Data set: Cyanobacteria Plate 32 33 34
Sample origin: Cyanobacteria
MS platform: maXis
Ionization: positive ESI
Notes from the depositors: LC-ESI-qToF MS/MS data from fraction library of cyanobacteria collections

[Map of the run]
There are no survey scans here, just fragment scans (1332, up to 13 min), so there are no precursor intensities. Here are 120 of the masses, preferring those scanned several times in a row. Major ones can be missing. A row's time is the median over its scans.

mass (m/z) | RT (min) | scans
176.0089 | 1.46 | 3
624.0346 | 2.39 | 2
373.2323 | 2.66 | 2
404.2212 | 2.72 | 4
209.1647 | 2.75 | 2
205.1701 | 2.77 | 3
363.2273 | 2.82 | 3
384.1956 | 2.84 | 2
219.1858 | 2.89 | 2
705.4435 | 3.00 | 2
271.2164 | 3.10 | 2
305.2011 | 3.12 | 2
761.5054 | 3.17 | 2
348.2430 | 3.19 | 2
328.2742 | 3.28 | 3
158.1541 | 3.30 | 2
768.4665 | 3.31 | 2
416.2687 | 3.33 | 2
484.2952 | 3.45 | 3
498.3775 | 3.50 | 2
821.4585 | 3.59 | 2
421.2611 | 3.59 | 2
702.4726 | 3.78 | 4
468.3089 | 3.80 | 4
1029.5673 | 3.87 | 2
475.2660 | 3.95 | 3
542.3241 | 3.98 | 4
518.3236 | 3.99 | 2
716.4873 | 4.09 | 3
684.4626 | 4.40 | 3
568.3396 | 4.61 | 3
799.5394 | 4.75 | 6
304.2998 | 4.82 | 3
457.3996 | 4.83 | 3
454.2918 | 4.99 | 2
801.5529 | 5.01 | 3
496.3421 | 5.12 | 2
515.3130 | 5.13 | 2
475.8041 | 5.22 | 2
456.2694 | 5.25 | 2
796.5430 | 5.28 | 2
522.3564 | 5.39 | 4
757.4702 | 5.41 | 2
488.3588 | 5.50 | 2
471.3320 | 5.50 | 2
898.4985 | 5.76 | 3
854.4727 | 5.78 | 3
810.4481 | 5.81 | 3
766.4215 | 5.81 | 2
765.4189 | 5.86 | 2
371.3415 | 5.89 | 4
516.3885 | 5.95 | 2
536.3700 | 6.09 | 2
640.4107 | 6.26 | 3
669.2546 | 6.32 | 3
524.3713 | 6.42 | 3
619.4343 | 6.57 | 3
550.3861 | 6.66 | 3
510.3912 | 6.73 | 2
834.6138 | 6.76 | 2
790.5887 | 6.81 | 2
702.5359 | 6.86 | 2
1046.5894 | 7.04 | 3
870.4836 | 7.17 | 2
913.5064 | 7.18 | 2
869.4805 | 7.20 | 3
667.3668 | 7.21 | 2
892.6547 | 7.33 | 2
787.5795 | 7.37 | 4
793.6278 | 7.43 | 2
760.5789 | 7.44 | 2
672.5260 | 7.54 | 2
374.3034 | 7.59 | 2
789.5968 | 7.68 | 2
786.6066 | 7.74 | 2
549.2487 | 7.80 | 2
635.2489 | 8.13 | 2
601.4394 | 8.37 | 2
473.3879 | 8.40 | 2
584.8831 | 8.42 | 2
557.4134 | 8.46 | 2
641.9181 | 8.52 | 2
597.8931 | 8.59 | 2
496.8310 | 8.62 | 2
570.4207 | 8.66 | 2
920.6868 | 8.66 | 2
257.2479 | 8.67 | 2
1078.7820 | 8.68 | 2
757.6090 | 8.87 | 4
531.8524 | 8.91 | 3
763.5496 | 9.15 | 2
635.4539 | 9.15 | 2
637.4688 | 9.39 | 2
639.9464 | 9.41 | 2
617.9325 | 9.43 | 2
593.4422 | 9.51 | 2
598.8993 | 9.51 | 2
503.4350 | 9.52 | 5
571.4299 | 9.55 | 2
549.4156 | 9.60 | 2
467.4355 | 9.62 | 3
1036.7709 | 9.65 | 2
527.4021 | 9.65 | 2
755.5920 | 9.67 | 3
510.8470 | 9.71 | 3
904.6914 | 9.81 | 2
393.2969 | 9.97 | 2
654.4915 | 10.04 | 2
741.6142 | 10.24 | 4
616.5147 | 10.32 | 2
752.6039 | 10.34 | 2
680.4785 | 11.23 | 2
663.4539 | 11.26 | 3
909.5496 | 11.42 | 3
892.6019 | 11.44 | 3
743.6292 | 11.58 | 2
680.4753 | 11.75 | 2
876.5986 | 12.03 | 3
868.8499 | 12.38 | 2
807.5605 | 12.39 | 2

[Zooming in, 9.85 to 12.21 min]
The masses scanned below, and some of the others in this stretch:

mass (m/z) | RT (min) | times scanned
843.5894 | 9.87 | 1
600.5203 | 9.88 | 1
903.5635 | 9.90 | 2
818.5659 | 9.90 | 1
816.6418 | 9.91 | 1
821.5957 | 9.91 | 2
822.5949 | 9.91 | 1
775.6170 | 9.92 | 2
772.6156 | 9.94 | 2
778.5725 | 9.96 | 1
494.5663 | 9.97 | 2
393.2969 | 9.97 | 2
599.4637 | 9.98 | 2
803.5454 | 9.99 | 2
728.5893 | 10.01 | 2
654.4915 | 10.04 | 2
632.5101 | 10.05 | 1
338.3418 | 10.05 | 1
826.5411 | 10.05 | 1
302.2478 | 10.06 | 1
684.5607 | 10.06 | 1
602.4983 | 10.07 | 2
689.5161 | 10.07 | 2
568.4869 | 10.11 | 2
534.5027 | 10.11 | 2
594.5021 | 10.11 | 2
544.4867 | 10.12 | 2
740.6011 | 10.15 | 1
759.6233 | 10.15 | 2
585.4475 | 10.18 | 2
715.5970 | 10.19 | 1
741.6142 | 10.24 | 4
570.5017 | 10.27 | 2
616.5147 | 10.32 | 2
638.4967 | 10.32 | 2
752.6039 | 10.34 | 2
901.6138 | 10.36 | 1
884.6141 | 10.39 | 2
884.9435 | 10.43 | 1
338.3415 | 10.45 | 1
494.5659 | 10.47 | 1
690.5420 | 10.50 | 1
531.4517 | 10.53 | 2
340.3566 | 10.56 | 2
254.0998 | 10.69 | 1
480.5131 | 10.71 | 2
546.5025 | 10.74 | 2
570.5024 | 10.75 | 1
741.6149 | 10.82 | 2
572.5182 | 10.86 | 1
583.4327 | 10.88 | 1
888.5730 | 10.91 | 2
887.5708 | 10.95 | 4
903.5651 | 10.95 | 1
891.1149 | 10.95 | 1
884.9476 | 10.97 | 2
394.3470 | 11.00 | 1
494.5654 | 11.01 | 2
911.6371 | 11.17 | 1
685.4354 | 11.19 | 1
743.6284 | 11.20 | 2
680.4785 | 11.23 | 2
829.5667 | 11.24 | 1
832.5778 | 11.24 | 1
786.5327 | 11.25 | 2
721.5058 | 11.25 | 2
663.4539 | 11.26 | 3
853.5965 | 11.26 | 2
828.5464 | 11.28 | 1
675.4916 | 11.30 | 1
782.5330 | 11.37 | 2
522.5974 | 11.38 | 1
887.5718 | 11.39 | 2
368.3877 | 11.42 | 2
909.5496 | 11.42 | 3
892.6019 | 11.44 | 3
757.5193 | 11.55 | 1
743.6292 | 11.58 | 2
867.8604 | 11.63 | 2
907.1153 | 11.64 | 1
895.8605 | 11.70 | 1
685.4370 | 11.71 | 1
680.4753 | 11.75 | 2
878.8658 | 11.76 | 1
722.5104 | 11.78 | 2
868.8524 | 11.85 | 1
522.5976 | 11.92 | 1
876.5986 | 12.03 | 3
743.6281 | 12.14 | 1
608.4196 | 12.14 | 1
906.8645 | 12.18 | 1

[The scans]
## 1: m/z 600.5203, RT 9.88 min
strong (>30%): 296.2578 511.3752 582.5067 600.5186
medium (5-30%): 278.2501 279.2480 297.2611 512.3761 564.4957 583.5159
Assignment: Ion formula probably C35H70NO6+. Estimated probability 0.57.
Assigned peaks: m/z 296.2578 C18H34NO2+; m/z 582.5067 C35H68NO5+ (H2O lost); m/z 600.5186 C35H70NO6+ precursor

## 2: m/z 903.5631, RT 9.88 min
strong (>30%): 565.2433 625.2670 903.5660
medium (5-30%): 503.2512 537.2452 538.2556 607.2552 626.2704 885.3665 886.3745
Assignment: Ion formula probably C55H75N4O7+. Estimated probability 0.58. Likely class: Tetrapyrroles and derivatives.
Assigned peaks: m/z 503.2512 C25H35N4O7+; m/z 537.2452 C29H35N3O7+•; m/z 538.2556 C29H36N3O7+; m/z 565.2433 C33H33N4O5+; m/z 607.2552 C35H35N4O6+; m/z 625.2670 C35H37N4O7+; m/z 903.5660 C55H75N4O7+ precursor
Ranked candidates for C55H74N4O7 [M+H]+: 0.08 C=Cc1c(C)c2cc3nc(c4c5nc(cc6[nH]c(cc1[nH]2)c(C)c6CC)C(C)=C5C(=O)OC4(O)C(=O)OC)C(CCC(=O)OCC=C(C)CCCC(C)CCCC(C)CCCC(C)C)C3C; 0.03 COC(=O)C1C(=O)c2c(C)c3cc4nc(cc5nc(cc6[nH]c(c1c2[nH]3)C(CCC(=O)OCC=C(C)CCCC(C)CCCC(C)CCCC(C)C)C6C)C(C)=C5C(C)=O)C(C)C4=CCO (in silico); 0.89 none of these

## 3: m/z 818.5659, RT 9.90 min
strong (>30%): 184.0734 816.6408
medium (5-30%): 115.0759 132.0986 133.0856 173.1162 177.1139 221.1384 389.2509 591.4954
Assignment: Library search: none. No formula scored well. Fragments with one fitting formula: 115.0759 C6H11O2+.

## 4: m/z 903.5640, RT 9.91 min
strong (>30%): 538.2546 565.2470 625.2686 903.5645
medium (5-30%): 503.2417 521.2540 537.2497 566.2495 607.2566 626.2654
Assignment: Ion formula probably C55H75N4O7+. Estimated probability 0.58. Likely class: Tetrapyrroles and derivatives.
Assigned peaks: m/z 503.2417 C31H35O6+; m/z 537.2497 C32H33N4O4+; m/z 538.2546 C29H36N3O7+; m/z 607.2566 C35H35N4O6+; m/z 903.5645 C55H75N4O7+ precursor

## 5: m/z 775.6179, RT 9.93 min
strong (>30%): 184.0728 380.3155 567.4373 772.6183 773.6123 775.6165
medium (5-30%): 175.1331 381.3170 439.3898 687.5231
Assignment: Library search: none. No formula scored well.

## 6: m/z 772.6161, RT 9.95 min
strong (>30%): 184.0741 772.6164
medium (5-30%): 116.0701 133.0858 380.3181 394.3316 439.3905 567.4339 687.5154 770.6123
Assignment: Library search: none. No formula scored well. Fragments with one fitting formula: 133.0858 C6H13O3+, 116.0701 C5H10NO2+. Possible markers: 133.0858 (polyethylene glycol unit).

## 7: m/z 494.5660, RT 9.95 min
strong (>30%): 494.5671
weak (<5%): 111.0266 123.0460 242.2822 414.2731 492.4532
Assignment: Ion formula probably C34H72N+.

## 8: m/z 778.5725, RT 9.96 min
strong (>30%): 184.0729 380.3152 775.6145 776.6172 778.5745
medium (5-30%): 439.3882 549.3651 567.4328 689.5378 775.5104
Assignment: Formula only (level 4): ion C45H81NO7P+; adduct uncertain.
Assigned peaks: m/z 184.0729 C5H15NO4P+; m/z 380.3152 C23H42NO3+; m/z 778.5745 C45H81NO7P+ precursor

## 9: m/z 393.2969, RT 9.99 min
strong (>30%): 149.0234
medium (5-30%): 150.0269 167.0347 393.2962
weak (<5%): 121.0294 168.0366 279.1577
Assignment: C22H42NaO4+; most likely C22H42O4 as [M+Na]+. No structure assigned.

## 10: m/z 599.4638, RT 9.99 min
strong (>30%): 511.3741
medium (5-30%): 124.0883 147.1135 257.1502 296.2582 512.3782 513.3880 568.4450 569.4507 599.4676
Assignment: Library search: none. Tentative formulas, best first: C33H63N2O7+ 0.25.

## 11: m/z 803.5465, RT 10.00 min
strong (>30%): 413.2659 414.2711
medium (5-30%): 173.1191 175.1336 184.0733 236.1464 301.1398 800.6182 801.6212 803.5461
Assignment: The ion is C48H76NaO8+. This scan alone may not settle the call. Estimated probability 0.95.
Assigned peaks: m/z 175.1336 C9H19O3+; m/z 301.1398 C16H22NaO4+; m/z 413.2659 C24H38NaO4+; m/z 803.5461 C48H76NaO8+ precursor

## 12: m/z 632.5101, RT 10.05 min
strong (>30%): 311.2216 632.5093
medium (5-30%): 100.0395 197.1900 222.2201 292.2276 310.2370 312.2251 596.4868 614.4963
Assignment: C35H70NO8+; most likely C35H69NO8 as [M+H]+. No structure assigned. Estimated probability 0.91.
Assigned peaks: m/z 100.0395 C4H6NO2+; m/z 197.1900 C13H25O+; m/z 292.2276 C18H30NO2+; m/z 310.2370 C18H32NO3+; m/z 311.2216 C18H31O4+; m/z 596.4868 C35H66NO6+ (2 H2O lost); m/z 632.5093 C35H70NO8+ precursor

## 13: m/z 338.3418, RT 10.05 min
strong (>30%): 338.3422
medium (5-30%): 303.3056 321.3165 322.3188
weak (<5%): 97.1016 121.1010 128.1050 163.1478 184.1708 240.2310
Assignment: C22H44NO+; most likely C22H43NO as [M+H]+. No structure assigned. Estimated probability 0.99.
Assigned peaks: m/z 97.1016 C7H13+; m/z 121.1010 C9H13+; m/z 163.1478 C12H19+; m/z 303.3056 C22H39+ (H2O + NH3 lost); m/z 321.3165 C22H41O+ (NH3 lost); m/z 338.3422 C22H44NO+ precursor

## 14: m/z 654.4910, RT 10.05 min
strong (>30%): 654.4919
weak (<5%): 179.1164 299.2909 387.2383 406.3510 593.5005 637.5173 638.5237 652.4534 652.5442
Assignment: Elutes with scan 12, and together they fit one molecule, C35H69NO8, as [M+H]+ there and [M+Na]+ here. That would make the ion C35H69NNaO8+.

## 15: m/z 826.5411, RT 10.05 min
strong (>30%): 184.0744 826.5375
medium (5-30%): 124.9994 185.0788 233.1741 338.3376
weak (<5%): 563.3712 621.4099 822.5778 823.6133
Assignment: PC 40:10, C48H76NO8P, [M+H]+; phosphatidylcholine by its class-specific fragments. Only the total of carbons and double bonds is known.
Assigned peaks: m/z 124.9994 C2H6O4P+; m/z 233.1741 C12H25O4+; m/z 826.5375 C48H77NO8P+ precursor

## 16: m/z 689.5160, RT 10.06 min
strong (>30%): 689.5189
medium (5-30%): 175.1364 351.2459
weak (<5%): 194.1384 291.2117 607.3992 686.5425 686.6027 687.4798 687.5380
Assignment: Ion formula probably C36H74NaO10+. This ion alone may not settle the call.

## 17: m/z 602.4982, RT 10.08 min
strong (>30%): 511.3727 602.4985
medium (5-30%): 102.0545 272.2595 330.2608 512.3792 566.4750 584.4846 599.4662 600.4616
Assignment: The ion is C34H68NO7+. This scan alone may not settle the call.

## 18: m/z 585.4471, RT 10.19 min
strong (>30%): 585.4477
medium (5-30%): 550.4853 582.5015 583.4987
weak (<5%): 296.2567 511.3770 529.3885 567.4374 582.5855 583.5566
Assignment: Ion formula probably C35H62NaO5+. This ion alone may not settle the call.

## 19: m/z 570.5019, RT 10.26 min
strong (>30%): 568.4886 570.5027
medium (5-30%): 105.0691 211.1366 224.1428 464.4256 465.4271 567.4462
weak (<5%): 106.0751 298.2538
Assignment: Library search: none. Tentative formulas, best first: C41H64N+ 0.14.

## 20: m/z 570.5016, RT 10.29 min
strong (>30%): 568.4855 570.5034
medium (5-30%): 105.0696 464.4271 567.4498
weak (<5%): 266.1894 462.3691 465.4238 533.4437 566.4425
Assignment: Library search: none. Tentative formulas, best first: C41H64N+ 0.12. Fragments with one fitting formula: 105.0696 C8H9+.

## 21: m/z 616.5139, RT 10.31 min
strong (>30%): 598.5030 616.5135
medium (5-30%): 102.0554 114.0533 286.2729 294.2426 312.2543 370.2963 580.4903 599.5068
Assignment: C35H70NO7+; most likely C35H69NO7 as [M+H]+. No structure assigned. Estimated probability 0.96.
Assigned peaks: m/z 102.0554 C4H8NO2+; m/z 286.2729 C17H36NO2+; m/z 294.2426 C18H32NO2+; m/z 312.2543 C18H34NO3+; m/z 370.2963 C21H40NO4+; m/z 598.5030 C35H68NO6+ (H2O lost); m/z 616.5135 C35H70NO7+ precursor

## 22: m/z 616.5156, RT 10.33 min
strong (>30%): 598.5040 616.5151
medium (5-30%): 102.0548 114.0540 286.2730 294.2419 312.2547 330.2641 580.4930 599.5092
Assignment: C35H70NO7+; most likely C35H69NO7 as [M+H]+. No structure assigned. Estimated probability 0.97.
Assigned peaks: m/z 102.0548 C4H8NO2+; m/z 114.0540 C5H8NO2+; m/z 286.2730 C17H36NO2+; m/z 294.2419 C18H32NO2+; m/z 312.2547 C18H34NO3+; m/z 330.2641 C18H36NO4+; m/z 580.4930 C35H66NO5+ (2 H2O lost); m/z 598.5040 C35H68NO6+ (H2O lost); m/z 616.5151 C35H70NO7+ precursor

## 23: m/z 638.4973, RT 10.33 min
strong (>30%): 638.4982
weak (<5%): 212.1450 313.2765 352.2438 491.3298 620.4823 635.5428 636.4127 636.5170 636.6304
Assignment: Comes out with scan 21, and together they fit one molecule, C35H69NO7, as [M+H]+ there and [M+Na]+ here. So this ion is probably C35H69NNaO7+.

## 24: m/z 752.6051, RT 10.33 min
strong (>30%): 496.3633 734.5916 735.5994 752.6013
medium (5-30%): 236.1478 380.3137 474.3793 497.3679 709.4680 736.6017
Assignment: Ion formula probably C44H82NO8+. Estimated probability 0.61.
Assigned peaks: m/z 474.3793 C26H52NO6+; m/z 496.3633 C28H50NO6+; m/z 734.5916 C44H80NO7+ (H2O lost); m/z 735.5994 C44H81NO7+•; m/z 752.6013 C44H82NO8+ precursor

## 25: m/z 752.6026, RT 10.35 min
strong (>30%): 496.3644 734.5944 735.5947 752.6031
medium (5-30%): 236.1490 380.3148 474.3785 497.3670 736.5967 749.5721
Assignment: Ion formula probably C44H82NO8+. Estimated probability 0.79.
Assigned peaks: m/z 236.1490 C10H22NO5+; m/z 380.3148 C23H42NO3+; m/z 474.3785 C26H52NO6+; m/z 496.3644 C28H50NO6+; m/z 734.5944 C44H80NO7+ (H2O lost); m/z 752.6031 C44H82NO8+ precursor

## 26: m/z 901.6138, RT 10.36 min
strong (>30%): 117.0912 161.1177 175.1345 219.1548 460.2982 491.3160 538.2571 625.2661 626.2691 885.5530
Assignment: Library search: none. No formula scored well. Fragments with one fitting formula: 161.1177 C8H17O3+, 117.0912 C6H13O2+.

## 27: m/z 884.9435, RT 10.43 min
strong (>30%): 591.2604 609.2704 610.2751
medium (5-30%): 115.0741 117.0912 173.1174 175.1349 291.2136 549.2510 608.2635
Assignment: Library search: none. No formula scored well. Fragments with one fitting formula: 173.1174 C9H17O3+, 117.0912 C6H13O2+.

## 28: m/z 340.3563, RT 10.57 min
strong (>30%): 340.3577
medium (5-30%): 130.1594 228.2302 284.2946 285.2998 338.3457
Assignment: Ion formula probably C22H46NO+. This scan alone may not settle the call.

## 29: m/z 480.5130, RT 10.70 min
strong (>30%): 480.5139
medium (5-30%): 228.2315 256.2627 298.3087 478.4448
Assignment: Ion formula probably C32H66NO+. Estimated probability 0.89.
Assigned peaks: m/z 228.2315 C14H30NO+; m/z 256.2627 C16H34NO+; m/z 480.5139 C32H66NO+ precursor

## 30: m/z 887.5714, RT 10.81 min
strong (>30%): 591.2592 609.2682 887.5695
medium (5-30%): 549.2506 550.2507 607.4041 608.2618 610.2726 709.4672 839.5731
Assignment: Ion formula probably C55H75N4O6+. This scan alone may not settle the call. Estimated probability 0.73.
Assigned peaks: m/z 549.2506 C33H33N4O4+; m/z 591.2592 C35H35N4O5+; m/z 607.4041 C44H51N2+; m/z 608.2618 C35H36N4O6+•; m/z 609.2682 C35H37N4O6+; m/z 709.4672 C44H61N4O4+ (C11H14O2 lost); m/z 887.5695 C55H75N4O6+ precursor
Ranked candidates for C55H74N4O6 [M+H]+: 0.15 Bacteriochlorophyll B, CC=C1c2cc3[nH]c4c(c3C)C(=O)C(C(=O)OC)c4c3nc(cc4[nH]c(cc(n2)C1C)c(C(C)=O)c4C)C(C)C3CCC(=O)OCC=C(C)CCCC(C)CCCC(C)CCCC(C)C; 0.85 none of these

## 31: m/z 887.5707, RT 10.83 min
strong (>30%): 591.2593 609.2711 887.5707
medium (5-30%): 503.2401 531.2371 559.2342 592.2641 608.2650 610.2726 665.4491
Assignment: Ion formula probably C55H75N4O6+. Estimated probability 0.58.
Assigned peaks: m/z 503.2401 C29H33N3O5+•; m/z 559.2342 C34H31N4O4+; m/z 591.2593 C35H35N4O5+; m/z 608.2650 C35H36N4O6+•; m/z 609.2711 C35H37N4O6+; m/z 665.4491 C47H57N2O+; m/z 887.5707 C55H75N4O6+ precursor
Ranked candidates for C55H74N4O6 [M+H]+: 0.21 Bacteriochlorophyll B, CC=C1c2cc3[nH]c4c(c3C)C(=O)C(C(=O)OC)c4c3nc(cc4[nH]c(cc(n2)C1C)c(C(C)=O)c4C)C(C)C3CCC(=O)OCC=C(C)CCCC(C)CCCC(C)CCCC(C)C; 0.04 C=Cc1c2[nH]c(c1C)C=C1NC(=C3c4[nH]c(c(C)c4C(=O)C3C(=O)OC)C=c3[nH]c(c(C=O)c3CC)=C2)C(CCC(=O)OCC=C(C)CCCC(C)CCCC(C)CCCC(C)C)C1C; 0.75 none of these

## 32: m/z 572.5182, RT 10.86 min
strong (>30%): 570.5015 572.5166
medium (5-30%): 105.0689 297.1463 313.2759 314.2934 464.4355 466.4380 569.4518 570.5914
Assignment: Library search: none. Tentative formulas, best first: C41H66N+ 0.09.

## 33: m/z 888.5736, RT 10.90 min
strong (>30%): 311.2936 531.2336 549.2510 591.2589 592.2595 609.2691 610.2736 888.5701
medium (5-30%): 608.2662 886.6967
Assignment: Ion formula probably C55H75N4O6+. What was isolated is the M+1 isotope of that ion. Estimated probability 0.71.

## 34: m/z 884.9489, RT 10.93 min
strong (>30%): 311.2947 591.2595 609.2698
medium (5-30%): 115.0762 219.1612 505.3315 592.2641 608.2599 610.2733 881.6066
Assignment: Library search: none. No formula scored well.

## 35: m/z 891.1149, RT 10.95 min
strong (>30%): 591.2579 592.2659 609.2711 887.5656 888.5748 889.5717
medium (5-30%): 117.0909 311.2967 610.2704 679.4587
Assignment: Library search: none. No formula scored well. Fragments with one fitting formula: 117.0909 C6H13O2+.

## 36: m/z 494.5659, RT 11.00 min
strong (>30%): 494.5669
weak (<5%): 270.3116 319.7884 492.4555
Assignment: Ion formula probably C34H72N+.

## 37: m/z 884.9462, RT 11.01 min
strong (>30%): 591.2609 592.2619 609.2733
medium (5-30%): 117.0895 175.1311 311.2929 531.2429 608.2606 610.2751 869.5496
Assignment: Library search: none. No formula scored well.

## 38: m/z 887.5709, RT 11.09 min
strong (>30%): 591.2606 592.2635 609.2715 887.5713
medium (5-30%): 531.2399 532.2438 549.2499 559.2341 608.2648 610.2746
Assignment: Ion formula probably C55H75N4O6+. This scan alone may not settle the call. Estimated probability 0.82.
Assigned peaks: m/z 531.2399 C33H31N4O3+; m/z 549.2499 C33H33N4O4+; m/z 559.2341 C34H31N4O4+; m/z 591.2606 C35H35N4O5+; m/z 608.2648 C35H36N4O6+•; m/z 609.2715 C35H37N4O6+; m/z 887.5713 C55H75N4O6+ precursor
Ranked candidates for C55H74N4O6 [M+H]+: 0.15 Bacteriochlorophyll B, CC=C1c2cc3[nH]c4c(c3C)C(=O)C(C(=O)OC)c4c3nc(cc4[nH]c(cc(n2)C1C)c(C(C)=O)c4C)C(C)C3CCC(=O)OCC=C(C)CCCC(C)CCCC(C)CCCC(C)C; 0.85 none of these

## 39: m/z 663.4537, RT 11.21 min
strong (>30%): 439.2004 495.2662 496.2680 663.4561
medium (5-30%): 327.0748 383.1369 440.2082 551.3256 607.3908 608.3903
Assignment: Ion formula probably C42H64O4P+. This scan alone may not settle the call.

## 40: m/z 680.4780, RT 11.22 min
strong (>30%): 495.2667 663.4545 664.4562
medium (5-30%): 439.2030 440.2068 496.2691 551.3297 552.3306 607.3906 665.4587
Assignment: [M+NH4]+ of C42H63O4P, probably Tris(2,4-di-tert-butylphenyl)phosphate, CC(C)(C)c1ccc(OP(=O)(Oc2ccc(C(C)(C)C)cc2C(C)(C)C)Oc2ccc(C(C)(C)C)cc2C(C)(C)C)c(C(C)(C)C)c1. Estimated probability 0.83. Likely class: Organic phosphoric acids and derivatives.
Assigned peaks: m/z 439.2030 C26H32O4P+; m/z 495.2667 C30H40O4P+ (C12H27N lost); m/z 551.3297 C34H48O4P+ (C8H19N lost); m/z 607.3906 C38H56O4P+ (C4H11N lost); m/z 663.4545 C42H64O4P+ (NH3 lost)
Ranked candidates for C42H63O4P [M+NH4]+: 0.83 Tris(2,4-di-tert-butylphenyl)phosphate, CC(C)(C)c1ccc(OP(=O)(Oc2ccc(C(C)(C)C)cc2C(C)(C)C)Oc2ccc(C(C)(C)C)cc2C(C)(C)C)c(C(C)(C)C)c1; 0.17 none of these

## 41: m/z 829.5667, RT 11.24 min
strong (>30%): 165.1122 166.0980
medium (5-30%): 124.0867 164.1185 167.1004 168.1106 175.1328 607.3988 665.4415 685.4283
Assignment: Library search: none. No formula scored well. Fragments with one fitting formula: 165.1122 C7H17O4+, 124.0867 C6H10N3+.

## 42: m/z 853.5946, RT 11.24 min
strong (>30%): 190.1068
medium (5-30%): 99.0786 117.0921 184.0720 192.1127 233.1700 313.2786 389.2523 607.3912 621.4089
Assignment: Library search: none. No formula scored well.

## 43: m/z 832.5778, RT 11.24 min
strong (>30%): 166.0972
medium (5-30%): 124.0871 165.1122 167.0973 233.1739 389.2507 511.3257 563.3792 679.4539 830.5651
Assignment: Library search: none. No formula scored well. Fragments with one fitting formula: 166.0972 C8H12N3O+, 124.0871 C6H10N3+.

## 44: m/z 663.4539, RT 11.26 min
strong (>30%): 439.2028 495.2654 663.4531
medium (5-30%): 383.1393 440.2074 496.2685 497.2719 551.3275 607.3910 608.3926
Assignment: Appears at about the same time as scan 40, and the two masses fit one molecule, C42H63O4P, as [M+NH4]+ there and [M+H]+ here. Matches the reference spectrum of Tris(2,4-di-tert-butylphenyl)phosphate. Formula C42H63O4P, ion [M+H]+, structure CC(C)(C)c1ccc(OP(=O)(Oc2ccc(C(C)(C)C)cc2C(C)(C)C)Oc2ccc(C(C)(C)C)cc2C(C)(C)C)c(C(C)(C)C)c1.
Assigned peaks: m/z 383.1393 C22H24O4P+; m/z 439.2028 C26H32O4P+; m/z 495.2654 C30H40O4P+ (C12H24 lost); m/z 551.3275 C34H48O4P+ (C8H16 lost); m/z 607.3910 C38H56O4P+ (C4H8 lost); m/z 663.4531 C42H64O4P+ precursor

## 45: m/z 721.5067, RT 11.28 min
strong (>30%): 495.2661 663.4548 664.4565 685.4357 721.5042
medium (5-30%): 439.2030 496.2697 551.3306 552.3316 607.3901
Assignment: Ion formula probably C44H70N2O4P+. This ion alone may not settle the call. Estimated probability 0.84.
Assigned peaks: m/z 439.2030 C26H32O4P+; m/z 495.2661 C30H40O4P+; m/z 551.3306 C34H48O4P+ (C10H22N2 lost); m/z 607.3901 C38H56O4P+ (C6H14N2 lost); m/z 663.4548 C42H64O4P+ (C2H6N2 lost); m/z 721.5042 C44H70N2O4P+ precursor

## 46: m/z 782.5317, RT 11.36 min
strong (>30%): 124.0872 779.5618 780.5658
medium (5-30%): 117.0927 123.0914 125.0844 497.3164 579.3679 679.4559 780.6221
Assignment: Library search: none. No formula scored well. Fragments with one fitting formula: 124.0872 C6H10N3+, 123.0914 C7H11N2+.

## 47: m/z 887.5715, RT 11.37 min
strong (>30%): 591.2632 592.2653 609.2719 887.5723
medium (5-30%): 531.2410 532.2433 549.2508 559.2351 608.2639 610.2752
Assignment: Ion formula probably C55H75N4O6+. Estimated probability 0.79. Likely class: Tetrapyrroles and derivatives. This scan alone may not settle the call.
Assigned peaks: m/z 549.2508 C33H33N4O4+; m/z 559.2351 C34H31N4O4+; m/z 591.2632 C37H37NO6+•; m/z 608.2639 C35H36N4O6+•; m/z 609.2719 C35H37N4O6+; m/z 887.5723 C55H75N4O6+ precursor
Ranked candidates for C55H74N4O6 [M+H]+: 0.15 Bacteriochlorophyll B, CC=C1c2cc3[nH]c4c(c3C)C(=O)C(C(=O)OC)c4c3nc(cc4[nH]c(cc(n2)C1C)c(C(C)=O)c4C)C(C)C3CCC(=O)OCC=C(C)CCCC(C)CCCC(C)CCCC(C)C; 0.04 C=Cc1c(=CO)c2cc3nc(c4c5nc(cc6[nH]c(cc1[nH]2)c(C)c6CC)=C(C)C5=C(O)C4C(=O)OC)C(CCC(=O)OCC=C(C)CCCC(C)CCCC(C)CCCC(C)C)C3C; 0.81 none of these

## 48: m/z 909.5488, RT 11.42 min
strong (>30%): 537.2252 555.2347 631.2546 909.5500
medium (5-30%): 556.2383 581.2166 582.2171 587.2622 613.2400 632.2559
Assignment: Ion formula probably C55H74N4NaO6+. This ion alone may not settle the call. Estimated probability 0.73.
Assigned peaks: m/z 581.2166 C34H30N4NaO4+; m/z 587.2622 C34H36N4NaO4+; m/z 613.2400 C35H34N4NaO5+; m/z 909.5500 C55H74N4NaO6+ precursor

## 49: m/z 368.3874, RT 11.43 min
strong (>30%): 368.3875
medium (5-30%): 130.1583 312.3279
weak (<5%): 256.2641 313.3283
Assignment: C24H50NO+; most likely C24H49NO as [M+H]+. No structure assigned. Estimated probability 0.99. Likely class: Fatty Acyls.
Assigned peaks: m/z 130.1583 C8H20N+; m/z 256.2641 C16H34NO+ (C8H16 lost); m/z 368.3875 C24H50NO+ precursor
Ranked candidates for C24H49NO [M+H]+: 0.29 N,N-dibutylhexadecanamide, CCCCCCCCCCCCCCCC(=O)N(CCCC)CCCC; 0.10 CCCCCCCCCCCCCCCC(=O)N(CC(C)C)CC(C)C (in silico); 0.61 none of these

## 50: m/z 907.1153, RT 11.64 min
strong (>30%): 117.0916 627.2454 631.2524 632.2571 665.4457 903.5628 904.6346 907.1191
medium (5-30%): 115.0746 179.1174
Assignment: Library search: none. No formula scored well. Fragments with one fitting formula: 117.0916 C6H13O2+.

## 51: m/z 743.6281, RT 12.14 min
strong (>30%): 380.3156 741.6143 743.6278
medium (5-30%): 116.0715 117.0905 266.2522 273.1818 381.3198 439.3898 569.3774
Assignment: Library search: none. No formula scored well.

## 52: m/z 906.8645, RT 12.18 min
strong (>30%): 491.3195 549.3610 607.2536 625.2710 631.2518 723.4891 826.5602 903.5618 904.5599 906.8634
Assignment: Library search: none. No formula scored well.

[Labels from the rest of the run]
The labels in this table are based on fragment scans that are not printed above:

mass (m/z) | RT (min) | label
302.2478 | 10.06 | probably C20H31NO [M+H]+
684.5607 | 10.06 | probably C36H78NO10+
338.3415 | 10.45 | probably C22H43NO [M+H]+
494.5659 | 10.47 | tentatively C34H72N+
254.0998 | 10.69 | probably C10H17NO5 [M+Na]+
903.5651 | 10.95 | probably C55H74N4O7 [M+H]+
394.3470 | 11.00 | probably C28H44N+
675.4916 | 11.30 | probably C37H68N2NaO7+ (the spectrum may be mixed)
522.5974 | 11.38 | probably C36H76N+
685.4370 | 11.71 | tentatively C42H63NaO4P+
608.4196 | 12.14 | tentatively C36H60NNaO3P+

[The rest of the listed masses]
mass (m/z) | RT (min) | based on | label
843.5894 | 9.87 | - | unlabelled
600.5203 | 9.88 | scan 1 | tentatively C35H70NO6+
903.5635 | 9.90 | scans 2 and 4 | tentatively C55H75N4O7+
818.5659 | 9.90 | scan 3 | unlabelled
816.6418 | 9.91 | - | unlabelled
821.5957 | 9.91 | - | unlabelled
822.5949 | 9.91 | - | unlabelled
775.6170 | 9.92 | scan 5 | unlabelled
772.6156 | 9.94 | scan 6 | unlabelled
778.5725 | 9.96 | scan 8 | C45H81NO7P+
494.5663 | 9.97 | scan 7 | tentatively C34H72N+
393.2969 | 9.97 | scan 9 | probably C22H42O4 [M+Na]+
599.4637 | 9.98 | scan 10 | unlabelled
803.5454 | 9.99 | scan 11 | probably C48H76NaO8+
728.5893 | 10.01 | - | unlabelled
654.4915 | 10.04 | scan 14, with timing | probably [M+Na]+ of the molecule that gives 632.5101 (C35H69NO8)
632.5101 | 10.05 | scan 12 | probably C35H69NO8 [M+H]+
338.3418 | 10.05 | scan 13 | probably C22H43NO [M+H]+
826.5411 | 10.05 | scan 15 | PC 40:10, C48H76NO8P [M+H]+
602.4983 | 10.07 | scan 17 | probably C34H68NO7+
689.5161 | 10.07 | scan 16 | tentatively C36H74NaO10+
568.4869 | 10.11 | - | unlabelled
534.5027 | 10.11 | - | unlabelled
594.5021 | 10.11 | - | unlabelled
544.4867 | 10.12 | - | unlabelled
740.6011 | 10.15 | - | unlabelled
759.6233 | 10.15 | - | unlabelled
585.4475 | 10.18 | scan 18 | tentatively C35H62NaO5+
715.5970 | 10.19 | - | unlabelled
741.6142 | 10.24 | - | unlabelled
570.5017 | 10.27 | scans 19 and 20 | unlabelled
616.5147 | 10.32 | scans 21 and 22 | probably C35H69NO7 [M+H]+
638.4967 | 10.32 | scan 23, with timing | probably [M+Na]+ of the molecule that gives 616.5147 (C35H69NO7)
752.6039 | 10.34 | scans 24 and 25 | tentatively C44H82NO8+
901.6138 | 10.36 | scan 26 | unlabelled
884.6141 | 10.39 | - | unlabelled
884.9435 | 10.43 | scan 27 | unlabelled
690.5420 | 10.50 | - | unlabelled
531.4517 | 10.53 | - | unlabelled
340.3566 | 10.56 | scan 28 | tentatively C22H46NO+
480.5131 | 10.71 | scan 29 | tentatively C32H66NO+
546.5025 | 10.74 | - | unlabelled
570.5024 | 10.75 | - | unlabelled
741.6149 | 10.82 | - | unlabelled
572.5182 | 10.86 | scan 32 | unlabelled
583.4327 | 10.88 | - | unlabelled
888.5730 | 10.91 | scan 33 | perhaps an isotope peak of C55H75N4O6+
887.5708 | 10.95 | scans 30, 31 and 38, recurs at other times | tentatively C55H75N4O6+ (perhaps background, or a peak's tail)
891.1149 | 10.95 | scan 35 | unlabelled
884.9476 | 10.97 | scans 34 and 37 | unlabelled
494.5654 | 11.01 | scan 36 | tentatively C34H72N+
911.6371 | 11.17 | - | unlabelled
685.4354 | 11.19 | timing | probably [M+Na]+ of the molecule that gives 663.4539 (putatively Tris(2,4-di-tert-butylphenyl)phosphate), usually a lab contaminant
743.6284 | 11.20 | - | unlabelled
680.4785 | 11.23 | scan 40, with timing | probably [M+NH4]+ of the molecule that gives 663.4539 (putatively Tris(2,4-di-tert-butylphenyl)phosphate), usually a lab contaminant
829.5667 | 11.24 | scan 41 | unlabelled
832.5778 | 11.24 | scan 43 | unlabelled
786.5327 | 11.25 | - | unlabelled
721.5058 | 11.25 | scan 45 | tentatively C44H70N2O4P+
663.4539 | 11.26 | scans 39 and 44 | putatively Tris(2,4-di-tert-butylphenyl)phosphate, C42H63O4P [M+H]+, usually a lab contaminant
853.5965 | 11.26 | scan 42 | unlabelled
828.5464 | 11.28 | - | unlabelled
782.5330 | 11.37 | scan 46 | unlabelled
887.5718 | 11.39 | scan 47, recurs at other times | tentatively C55H75N4O6+ (perhaps background, or a peak's tail)
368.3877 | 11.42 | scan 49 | probably C24H49NO [M+H]+
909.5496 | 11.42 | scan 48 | tentatively C55H74N4NaO6+
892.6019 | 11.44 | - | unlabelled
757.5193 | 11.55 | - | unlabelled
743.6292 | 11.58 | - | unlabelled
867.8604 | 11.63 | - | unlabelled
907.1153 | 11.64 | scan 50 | unlabelled
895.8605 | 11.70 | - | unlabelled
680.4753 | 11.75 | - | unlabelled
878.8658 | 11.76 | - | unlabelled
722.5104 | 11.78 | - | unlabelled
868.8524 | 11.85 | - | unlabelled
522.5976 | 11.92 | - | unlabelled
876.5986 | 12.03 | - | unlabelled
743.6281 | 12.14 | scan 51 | unlabelled
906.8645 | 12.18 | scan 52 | unlabelled

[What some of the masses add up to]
- At 10.05 min, 2 masses probably come from one molecule, C35H69NO8: 632.5101 [M+H]+ and 654.4915 [M+Na]+.
- At 10.32 min, 2 masses probably come from one molecule, C35H69NO7: 616.5147 [M+H]+ and 638.4967 [M+Na]+.
- At 11.26 min, 3 masses probably come from one molecule, putatively Tris(2,4-di-tert-butylphenyl)phosphate (C42H63O4P), usually a lab contaminant: 663.4539 [M+H]+, 685.4354 [M+Na]+ and 680.4785 [M+NH4]+.